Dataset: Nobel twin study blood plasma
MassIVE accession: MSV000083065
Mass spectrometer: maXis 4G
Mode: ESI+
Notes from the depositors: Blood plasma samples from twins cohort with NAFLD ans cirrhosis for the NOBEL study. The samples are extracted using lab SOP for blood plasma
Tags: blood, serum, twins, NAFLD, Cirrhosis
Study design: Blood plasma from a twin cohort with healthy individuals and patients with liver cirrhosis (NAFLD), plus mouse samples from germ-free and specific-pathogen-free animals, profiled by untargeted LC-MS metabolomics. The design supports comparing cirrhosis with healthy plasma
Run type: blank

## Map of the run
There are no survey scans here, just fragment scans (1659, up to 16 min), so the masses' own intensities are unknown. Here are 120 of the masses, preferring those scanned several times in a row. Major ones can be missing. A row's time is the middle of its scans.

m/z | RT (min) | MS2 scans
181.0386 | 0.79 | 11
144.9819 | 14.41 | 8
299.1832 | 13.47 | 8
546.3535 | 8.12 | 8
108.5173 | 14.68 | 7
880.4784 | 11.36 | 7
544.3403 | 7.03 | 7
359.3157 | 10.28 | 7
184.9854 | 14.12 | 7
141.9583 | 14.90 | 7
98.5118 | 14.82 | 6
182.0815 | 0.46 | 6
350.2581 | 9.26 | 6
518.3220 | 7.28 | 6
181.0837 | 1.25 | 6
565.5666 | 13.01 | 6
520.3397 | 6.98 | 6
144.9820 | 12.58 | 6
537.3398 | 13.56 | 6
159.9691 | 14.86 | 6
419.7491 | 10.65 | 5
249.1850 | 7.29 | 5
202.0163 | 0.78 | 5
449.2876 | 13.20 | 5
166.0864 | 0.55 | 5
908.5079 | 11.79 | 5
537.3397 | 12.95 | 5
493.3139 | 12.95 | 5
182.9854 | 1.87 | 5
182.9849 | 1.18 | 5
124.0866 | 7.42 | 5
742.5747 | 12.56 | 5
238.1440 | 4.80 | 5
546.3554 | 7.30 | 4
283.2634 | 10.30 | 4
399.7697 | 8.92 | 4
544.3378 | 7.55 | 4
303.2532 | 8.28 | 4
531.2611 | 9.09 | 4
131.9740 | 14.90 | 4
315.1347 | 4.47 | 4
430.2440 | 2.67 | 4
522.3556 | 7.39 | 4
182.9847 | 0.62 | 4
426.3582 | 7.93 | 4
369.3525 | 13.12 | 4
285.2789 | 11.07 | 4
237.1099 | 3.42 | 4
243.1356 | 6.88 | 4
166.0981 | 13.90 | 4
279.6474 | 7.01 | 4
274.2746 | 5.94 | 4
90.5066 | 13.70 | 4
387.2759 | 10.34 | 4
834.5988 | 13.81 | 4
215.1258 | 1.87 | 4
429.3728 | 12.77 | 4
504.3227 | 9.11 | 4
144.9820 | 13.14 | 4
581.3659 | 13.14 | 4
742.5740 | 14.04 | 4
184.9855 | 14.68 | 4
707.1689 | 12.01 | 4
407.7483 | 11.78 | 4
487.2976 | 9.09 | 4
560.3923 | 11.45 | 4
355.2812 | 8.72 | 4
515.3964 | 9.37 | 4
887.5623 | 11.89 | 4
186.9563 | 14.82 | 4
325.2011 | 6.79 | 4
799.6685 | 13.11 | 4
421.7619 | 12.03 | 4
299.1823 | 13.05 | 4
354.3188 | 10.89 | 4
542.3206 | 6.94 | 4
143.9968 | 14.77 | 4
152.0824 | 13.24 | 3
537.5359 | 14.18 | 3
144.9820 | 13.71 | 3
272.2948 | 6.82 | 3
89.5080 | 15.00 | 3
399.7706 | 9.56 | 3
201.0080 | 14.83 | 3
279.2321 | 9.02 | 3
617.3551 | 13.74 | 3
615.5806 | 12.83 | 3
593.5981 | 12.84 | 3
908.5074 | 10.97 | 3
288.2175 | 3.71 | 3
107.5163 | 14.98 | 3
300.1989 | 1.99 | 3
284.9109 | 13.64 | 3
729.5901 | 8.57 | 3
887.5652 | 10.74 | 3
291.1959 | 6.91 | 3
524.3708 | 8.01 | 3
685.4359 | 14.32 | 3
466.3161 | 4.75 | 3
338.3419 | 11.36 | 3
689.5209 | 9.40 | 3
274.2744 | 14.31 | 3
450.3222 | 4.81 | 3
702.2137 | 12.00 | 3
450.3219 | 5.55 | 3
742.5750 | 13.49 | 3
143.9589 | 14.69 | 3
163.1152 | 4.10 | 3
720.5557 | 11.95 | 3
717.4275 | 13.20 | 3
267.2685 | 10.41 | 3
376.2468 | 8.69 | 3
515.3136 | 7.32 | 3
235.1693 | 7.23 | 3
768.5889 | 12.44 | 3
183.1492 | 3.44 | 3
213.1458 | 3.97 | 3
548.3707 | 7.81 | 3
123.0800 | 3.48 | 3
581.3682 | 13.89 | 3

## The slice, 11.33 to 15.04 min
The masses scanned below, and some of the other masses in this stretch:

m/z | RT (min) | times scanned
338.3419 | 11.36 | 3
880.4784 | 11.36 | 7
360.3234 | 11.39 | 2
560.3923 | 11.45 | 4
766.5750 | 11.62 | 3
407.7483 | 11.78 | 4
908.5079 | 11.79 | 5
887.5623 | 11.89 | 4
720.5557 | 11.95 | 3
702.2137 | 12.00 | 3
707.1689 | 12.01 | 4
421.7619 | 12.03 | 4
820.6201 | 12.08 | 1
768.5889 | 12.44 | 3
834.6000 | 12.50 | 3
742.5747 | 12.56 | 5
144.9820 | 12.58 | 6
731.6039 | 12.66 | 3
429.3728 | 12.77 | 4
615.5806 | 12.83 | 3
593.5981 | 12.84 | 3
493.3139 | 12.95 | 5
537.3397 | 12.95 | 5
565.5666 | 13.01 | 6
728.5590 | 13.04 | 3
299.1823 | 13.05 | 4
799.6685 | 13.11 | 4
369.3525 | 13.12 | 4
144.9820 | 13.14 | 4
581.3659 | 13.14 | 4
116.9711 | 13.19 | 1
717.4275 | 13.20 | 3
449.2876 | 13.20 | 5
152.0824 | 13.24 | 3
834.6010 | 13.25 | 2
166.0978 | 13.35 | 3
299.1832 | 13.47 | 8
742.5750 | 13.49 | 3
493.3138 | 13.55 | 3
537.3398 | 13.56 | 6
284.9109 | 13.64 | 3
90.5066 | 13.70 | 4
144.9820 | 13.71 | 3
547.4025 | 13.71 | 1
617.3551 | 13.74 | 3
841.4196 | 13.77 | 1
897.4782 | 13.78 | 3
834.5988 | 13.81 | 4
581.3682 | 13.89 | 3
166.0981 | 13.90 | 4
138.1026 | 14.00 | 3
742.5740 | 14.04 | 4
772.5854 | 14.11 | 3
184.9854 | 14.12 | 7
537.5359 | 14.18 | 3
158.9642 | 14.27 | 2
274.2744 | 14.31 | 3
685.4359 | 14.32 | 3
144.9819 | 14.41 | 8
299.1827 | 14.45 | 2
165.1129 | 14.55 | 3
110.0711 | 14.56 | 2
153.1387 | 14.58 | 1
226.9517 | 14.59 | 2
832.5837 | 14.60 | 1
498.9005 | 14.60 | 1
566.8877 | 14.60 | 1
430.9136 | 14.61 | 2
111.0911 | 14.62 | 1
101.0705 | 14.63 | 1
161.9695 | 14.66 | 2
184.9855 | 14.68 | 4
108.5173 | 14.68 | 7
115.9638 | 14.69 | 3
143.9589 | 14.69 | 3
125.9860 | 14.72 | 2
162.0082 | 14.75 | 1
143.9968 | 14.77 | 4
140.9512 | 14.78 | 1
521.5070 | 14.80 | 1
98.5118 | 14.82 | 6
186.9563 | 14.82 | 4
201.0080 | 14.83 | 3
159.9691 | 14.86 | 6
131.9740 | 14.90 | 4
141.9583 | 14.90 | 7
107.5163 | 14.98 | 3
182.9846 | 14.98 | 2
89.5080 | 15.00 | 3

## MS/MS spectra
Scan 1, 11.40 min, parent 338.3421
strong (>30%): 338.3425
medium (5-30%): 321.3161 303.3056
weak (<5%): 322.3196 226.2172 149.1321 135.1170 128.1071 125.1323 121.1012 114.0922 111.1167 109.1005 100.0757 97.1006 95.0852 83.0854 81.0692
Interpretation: A weak lead: FA 22:1 amide, C22H43NO, [M+H]+.

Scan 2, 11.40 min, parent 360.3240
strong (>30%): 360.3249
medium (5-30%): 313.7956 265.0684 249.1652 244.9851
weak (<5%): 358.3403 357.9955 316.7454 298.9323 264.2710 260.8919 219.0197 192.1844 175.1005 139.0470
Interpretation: Elutes with scan 1, and together they fit one molecule, C22H43NO, as [M+H]+ there and [M+Na]+ here. That would make the ion C22H43NNaO+.

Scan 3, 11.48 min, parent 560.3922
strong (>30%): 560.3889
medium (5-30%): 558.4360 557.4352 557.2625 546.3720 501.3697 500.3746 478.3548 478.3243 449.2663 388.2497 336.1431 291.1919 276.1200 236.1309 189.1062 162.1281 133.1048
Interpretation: Small ions: 162.1281 C11H16N+. No formula scored well. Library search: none.

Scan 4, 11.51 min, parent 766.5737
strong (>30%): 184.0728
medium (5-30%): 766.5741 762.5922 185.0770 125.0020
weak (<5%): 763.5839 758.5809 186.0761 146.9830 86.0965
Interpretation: Composition C44H81NO7P+; not identified further. Likely class: Glycerophospholipids.
Fragment ions:
- 184.0728 = C5H15NO4P+
- 766.5741 = C44H81NO7P+ precursor

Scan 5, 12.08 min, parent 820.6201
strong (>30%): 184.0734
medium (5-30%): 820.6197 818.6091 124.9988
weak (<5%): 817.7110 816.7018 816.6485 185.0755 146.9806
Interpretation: Likely formula C48H86NO7P ([M+H]+, ion C48H87NO7P+). Likely class: Glycerophospholipids. A better scan would help confirm this.
Fragment ions:
- 124.9988 = C2H6O4P+
- 184.0734 = C5H15NO4P+
- 820.6197 = C48H87NO7P+ precursor

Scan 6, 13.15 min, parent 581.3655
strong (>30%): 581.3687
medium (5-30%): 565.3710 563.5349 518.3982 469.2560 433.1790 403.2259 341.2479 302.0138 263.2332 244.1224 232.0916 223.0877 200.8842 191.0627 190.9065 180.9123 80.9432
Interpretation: No formula scored well. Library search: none.

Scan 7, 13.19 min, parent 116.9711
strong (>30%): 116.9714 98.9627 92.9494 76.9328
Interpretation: Best ion formula, uncertain: C2H3ClNaO2+.

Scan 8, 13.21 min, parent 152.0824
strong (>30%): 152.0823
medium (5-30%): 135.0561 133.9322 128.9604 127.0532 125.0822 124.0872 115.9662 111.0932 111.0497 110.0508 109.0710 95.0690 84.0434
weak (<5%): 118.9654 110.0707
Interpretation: Best ion formula, uncertain: C7H10N3O+. This spectrum alone may not be enough to confirm it.

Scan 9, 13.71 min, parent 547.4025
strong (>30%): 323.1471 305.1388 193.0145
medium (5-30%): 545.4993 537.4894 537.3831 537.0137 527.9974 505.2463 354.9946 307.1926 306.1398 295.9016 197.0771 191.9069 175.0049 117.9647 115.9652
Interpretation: Best ion formula, uncertain: C33H55O6+. A better scan would help confirm this.

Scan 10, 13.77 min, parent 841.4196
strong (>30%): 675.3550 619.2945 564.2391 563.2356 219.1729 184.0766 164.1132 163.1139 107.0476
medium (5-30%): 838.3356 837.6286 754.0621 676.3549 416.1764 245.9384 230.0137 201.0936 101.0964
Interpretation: Small ions: 101.0964 C6H13O+. No formula scored well. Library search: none.

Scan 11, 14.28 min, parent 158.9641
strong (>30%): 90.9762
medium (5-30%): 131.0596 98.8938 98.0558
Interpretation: Likely salt cluster ion.

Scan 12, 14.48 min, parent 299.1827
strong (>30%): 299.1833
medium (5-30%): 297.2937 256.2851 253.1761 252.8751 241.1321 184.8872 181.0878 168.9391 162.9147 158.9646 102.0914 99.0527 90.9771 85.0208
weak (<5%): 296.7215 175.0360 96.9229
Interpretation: Neutral losses: CH2O2 to 253.1761. Small ions: 102.0914 C5H12NO+. No formula scored well. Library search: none.

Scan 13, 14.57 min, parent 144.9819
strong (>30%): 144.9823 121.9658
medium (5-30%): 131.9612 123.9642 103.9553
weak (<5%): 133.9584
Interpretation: Likely inorganic or metal-containing ion.

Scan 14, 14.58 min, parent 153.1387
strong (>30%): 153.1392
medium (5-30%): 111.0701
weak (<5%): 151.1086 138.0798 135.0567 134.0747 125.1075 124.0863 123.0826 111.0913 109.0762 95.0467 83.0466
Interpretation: Best ion formula, uncertain: C9H17N2+.

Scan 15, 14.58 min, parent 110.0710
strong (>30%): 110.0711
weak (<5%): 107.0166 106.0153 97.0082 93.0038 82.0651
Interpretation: Likely formula C5H7N3 ([M+H]+, ion C5H8N3+).

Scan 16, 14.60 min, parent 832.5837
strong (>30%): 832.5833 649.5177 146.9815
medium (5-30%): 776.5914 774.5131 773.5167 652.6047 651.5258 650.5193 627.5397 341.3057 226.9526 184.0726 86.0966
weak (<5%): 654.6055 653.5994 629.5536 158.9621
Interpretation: Best ion formula, uncertain: C48H83NO8P+. Likely class: Glycerophospholipids. A better scan would help confirm this.
Fragment ions:
- 86.0966 = C5H12N+
- 184.0726 = C5H15NO4P+
- 341.3057 = C21H41O3+
- 776.5914 = C46H83NO6P+
- 832.5833 = C48H83NO8P+ precursor

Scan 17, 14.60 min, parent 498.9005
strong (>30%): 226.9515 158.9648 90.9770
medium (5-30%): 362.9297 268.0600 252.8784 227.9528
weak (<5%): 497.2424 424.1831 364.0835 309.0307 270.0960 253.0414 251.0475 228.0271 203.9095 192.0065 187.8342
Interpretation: Likely salt cluster ion.

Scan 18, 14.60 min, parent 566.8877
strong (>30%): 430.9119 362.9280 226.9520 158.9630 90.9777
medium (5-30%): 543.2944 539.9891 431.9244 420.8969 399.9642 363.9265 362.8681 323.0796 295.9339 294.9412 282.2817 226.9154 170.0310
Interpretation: Likely salt cluster ion.

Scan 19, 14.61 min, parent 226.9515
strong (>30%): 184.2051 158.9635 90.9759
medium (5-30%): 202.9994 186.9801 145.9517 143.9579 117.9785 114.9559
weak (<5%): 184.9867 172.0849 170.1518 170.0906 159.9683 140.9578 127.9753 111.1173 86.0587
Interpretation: Likely salt cluster ion.

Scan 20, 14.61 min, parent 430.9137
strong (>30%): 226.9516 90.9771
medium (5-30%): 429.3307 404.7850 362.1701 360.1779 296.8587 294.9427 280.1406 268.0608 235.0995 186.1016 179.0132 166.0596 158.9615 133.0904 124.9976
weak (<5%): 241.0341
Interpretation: Likely salt cluster ion. A better scan would help confirm this.

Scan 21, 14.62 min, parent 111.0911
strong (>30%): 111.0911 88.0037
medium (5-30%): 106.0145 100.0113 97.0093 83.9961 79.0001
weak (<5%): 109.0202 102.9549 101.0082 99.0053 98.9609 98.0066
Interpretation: Best ion formula, uncertain: C6H11N2+. This spectrum alone may not be enough to confirm it.

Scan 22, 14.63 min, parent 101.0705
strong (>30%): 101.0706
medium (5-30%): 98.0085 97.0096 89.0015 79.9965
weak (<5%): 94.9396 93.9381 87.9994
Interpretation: Best ion formula, uncertain: C4H9N2O+. A better scan would help confirm this.

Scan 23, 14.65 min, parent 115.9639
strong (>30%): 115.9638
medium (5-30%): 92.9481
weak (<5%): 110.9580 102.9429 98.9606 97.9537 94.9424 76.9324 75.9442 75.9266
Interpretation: Likely inorganic or metal-containing ion.

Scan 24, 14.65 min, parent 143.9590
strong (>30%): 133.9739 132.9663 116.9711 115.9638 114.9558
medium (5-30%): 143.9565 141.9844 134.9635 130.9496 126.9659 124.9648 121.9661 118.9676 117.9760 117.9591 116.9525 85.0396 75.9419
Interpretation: Likely inorganic or metal-containing ion.

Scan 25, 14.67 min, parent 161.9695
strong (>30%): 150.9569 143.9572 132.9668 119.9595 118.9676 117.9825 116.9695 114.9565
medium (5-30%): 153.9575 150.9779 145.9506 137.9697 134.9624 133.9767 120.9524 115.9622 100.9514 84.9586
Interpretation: Likely inorganic or metal-containing ion.

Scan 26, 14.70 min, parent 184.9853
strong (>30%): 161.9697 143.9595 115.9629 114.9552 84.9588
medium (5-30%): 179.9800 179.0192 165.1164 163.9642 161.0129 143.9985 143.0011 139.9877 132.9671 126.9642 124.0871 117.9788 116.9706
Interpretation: Likely inorganic or metal-containing ion.

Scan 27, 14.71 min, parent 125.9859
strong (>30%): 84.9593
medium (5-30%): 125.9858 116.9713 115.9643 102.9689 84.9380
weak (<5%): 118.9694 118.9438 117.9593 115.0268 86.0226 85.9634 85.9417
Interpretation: Likely inorganic or metal-containing ion.

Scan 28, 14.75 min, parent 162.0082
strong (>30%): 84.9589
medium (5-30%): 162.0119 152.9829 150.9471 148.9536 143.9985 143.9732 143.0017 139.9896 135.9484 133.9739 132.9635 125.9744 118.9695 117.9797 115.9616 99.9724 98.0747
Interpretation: Likely inorganic or metal-containing ion.

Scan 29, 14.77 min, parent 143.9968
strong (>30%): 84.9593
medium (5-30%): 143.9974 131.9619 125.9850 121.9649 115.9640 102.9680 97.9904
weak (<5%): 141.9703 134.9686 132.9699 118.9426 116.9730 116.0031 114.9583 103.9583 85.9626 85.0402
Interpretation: Likely inorganic or metal-containing ion.

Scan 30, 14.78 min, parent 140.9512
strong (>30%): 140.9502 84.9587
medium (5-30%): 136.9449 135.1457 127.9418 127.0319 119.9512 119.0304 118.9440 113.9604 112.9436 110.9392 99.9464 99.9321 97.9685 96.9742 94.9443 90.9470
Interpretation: Likely inorganic or metal-containing ion.

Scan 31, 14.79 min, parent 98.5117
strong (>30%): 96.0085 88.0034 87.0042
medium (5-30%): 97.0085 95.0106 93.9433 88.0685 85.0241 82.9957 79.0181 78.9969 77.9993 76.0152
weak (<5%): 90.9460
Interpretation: No formula scored well. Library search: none.

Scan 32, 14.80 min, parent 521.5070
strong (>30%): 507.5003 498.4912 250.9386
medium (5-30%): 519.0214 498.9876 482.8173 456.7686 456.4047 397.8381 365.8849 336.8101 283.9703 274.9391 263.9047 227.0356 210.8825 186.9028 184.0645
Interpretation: Likely inorganic or metal-containing ion.

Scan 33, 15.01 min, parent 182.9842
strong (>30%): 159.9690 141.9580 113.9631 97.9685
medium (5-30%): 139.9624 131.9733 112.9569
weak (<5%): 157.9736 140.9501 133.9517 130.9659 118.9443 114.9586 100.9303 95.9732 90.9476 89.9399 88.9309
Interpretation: Likely inorganic or metal-containing ion.

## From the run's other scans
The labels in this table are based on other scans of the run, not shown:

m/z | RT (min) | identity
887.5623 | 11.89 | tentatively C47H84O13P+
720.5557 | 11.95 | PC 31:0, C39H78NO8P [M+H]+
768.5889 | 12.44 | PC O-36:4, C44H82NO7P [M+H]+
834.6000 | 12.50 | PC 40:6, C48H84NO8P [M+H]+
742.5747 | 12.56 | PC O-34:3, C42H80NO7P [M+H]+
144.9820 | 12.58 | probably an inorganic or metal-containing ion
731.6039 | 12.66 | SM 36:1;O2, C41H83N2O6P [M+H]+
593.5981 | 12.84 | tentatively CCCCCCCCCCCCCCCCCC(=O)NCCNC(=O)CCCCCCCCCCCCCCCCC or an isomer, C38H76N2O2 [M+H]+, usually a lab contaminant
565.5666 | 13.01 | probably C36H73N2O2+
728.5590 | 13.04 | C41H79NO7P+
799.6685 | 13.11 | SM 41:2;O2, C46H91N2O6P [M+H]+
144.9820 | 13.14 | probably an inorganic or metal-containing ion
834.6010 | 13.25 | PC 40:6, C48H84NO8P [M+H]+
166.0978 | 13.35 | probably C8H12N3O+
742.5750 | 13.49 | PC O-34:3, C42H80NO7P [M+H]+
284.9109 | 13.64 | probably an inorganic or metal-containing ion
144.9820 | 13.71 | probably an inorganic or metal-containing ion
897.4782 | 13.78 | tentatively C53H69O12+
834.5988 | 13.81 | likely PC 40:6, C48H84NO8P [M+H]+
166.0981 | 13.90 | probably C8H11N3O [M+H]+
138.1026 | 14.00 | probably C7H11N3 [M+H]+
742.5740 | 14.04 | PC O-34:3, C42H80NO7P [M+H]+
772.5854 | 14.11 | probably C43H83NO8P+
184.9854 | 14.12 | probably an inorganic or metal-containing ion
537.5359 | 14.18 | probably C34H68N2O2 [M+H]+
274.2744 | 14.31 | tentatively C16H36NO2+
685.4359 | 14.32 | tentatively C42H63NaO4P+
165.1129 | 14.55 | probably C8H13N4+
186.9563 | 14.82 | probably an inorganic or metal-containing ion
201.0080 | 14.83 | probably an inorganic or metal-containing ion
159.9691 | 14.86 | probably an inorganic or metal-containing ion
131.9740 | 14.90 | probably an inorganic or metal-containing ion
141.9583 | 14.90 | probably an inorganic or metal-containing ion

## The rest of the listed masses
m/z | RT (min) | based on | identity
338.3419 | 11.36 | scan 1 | tentatively FA 22:1 amide, C22H43NO [M+H]+, usually a lab contaminant
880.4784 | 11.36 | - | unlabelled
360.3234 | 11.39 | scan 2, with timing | probably [M+Na]+ of the molecule that gives 338.3419 (tentatively FA 22:1 amide), usually a lab contaminant
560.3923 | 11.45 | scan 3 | unlabelled
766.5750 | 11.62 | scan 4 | C44H81NO7P+
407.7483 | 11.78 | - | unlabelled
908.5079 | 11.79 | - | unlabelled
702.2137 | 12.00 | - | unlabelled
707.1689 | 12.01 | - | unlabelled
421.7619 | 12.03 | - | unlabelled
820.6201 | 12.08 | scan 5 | probably C48H86NO7P [M+H]+
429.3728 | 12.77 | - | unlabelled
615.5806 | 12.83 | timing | probably [M+Na]+ of the molecule that gives 593.5981 (C38H76N2O2), usually a lab contaminant
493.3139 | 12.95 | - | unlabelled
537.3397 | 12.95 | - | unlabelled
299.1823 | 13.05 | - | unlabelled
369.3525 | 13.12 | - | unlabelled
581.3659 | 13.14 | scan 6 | unlabelled
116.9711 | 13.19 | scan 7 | tentatively C2H3ClNaO2+
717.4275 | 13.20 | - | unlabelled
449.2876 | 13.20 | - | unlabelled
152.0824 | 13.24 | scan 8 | tentatively C7H10N3O+
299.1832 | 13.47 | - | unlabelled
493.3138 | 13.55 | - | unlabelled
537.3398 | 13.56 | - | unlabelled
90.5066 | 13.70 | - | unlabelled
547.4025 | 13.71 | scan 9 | tentatively C33H55O6+
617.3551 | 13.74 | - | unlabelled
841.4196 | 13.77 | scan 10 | unlabelled
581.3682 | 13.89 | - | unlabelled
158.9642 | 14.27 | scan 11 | probably a salt cluster ion
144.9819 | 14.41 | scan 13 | probably an inorganic or metal-containing ion
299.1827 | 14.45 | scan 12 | unlabelled
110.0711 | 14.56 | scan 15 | probably C5H7N3 [M+H]+
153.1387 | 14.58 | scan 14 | tentatively C9H17N2+
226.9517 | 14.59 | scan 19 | probably a salt cluster ion
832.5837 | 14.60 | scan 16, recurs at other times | tentatively C48H83NO8P+ (perhaps background, or a peak's tail)
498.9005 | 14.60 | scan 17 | probably a salt cluster ion
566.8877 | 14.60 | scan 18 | probably a salt cluster ion
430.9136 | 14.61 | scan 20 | probably a salt cluster ion
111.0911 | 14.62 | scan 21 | tentatively C6H11N2+
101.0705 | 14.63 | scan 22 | tentatively C4H9N2O+
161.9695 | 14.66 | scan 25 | probably an inorganic or metal-containing ion
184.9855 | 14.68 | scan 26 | probably an inorganic or metal-containing ion
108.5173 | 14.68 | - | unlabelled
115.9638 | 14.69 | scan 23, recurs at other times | probably an inorganic or metal-containing ion (perhaps background, or a peak's tail)
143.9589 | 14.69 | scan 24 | probably an inorganic or metal-containing ion
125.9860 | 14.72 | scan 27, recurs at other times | probably an inorganic or metal-containing ion (perhaps background, or a peak's tail)
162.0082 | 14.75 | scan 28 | probably an inorganic or metal-containing ion
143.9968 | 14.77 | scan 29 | probably an inorganic or metal-containing ion
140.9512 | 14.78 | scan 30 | probably an inorganic or metal-containing ion
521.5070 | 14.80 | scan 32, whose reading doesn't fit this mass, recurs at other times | unlabelled (perhaps background, or a peak's tail)
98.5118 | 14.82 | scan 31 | unlabelled
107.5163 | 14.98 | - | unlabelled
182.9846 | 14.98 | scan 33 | probably an inorganic or metal-containing ion
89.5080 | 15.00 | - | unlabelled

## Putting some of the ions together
- At 11.36 min, 2 masses probably come from one molecule, tentatively FA 22:1 amide (C22H43NO), usually a lab contaminant: 338.3419 [M+H]+ and 360.3234 [M+Na]+.
- At 12.84 min, 2 masses probably come from one molecule, tentatively CCCCCCCCCCCCCCCCCC(=O)NCCNC(=O)CCCCCCCCCCCCCCCCC or an isomer (C38H76N2O2), usually a lab contaminant: 593.5981 [M+H]+ and 615.5806 [M+Na]+.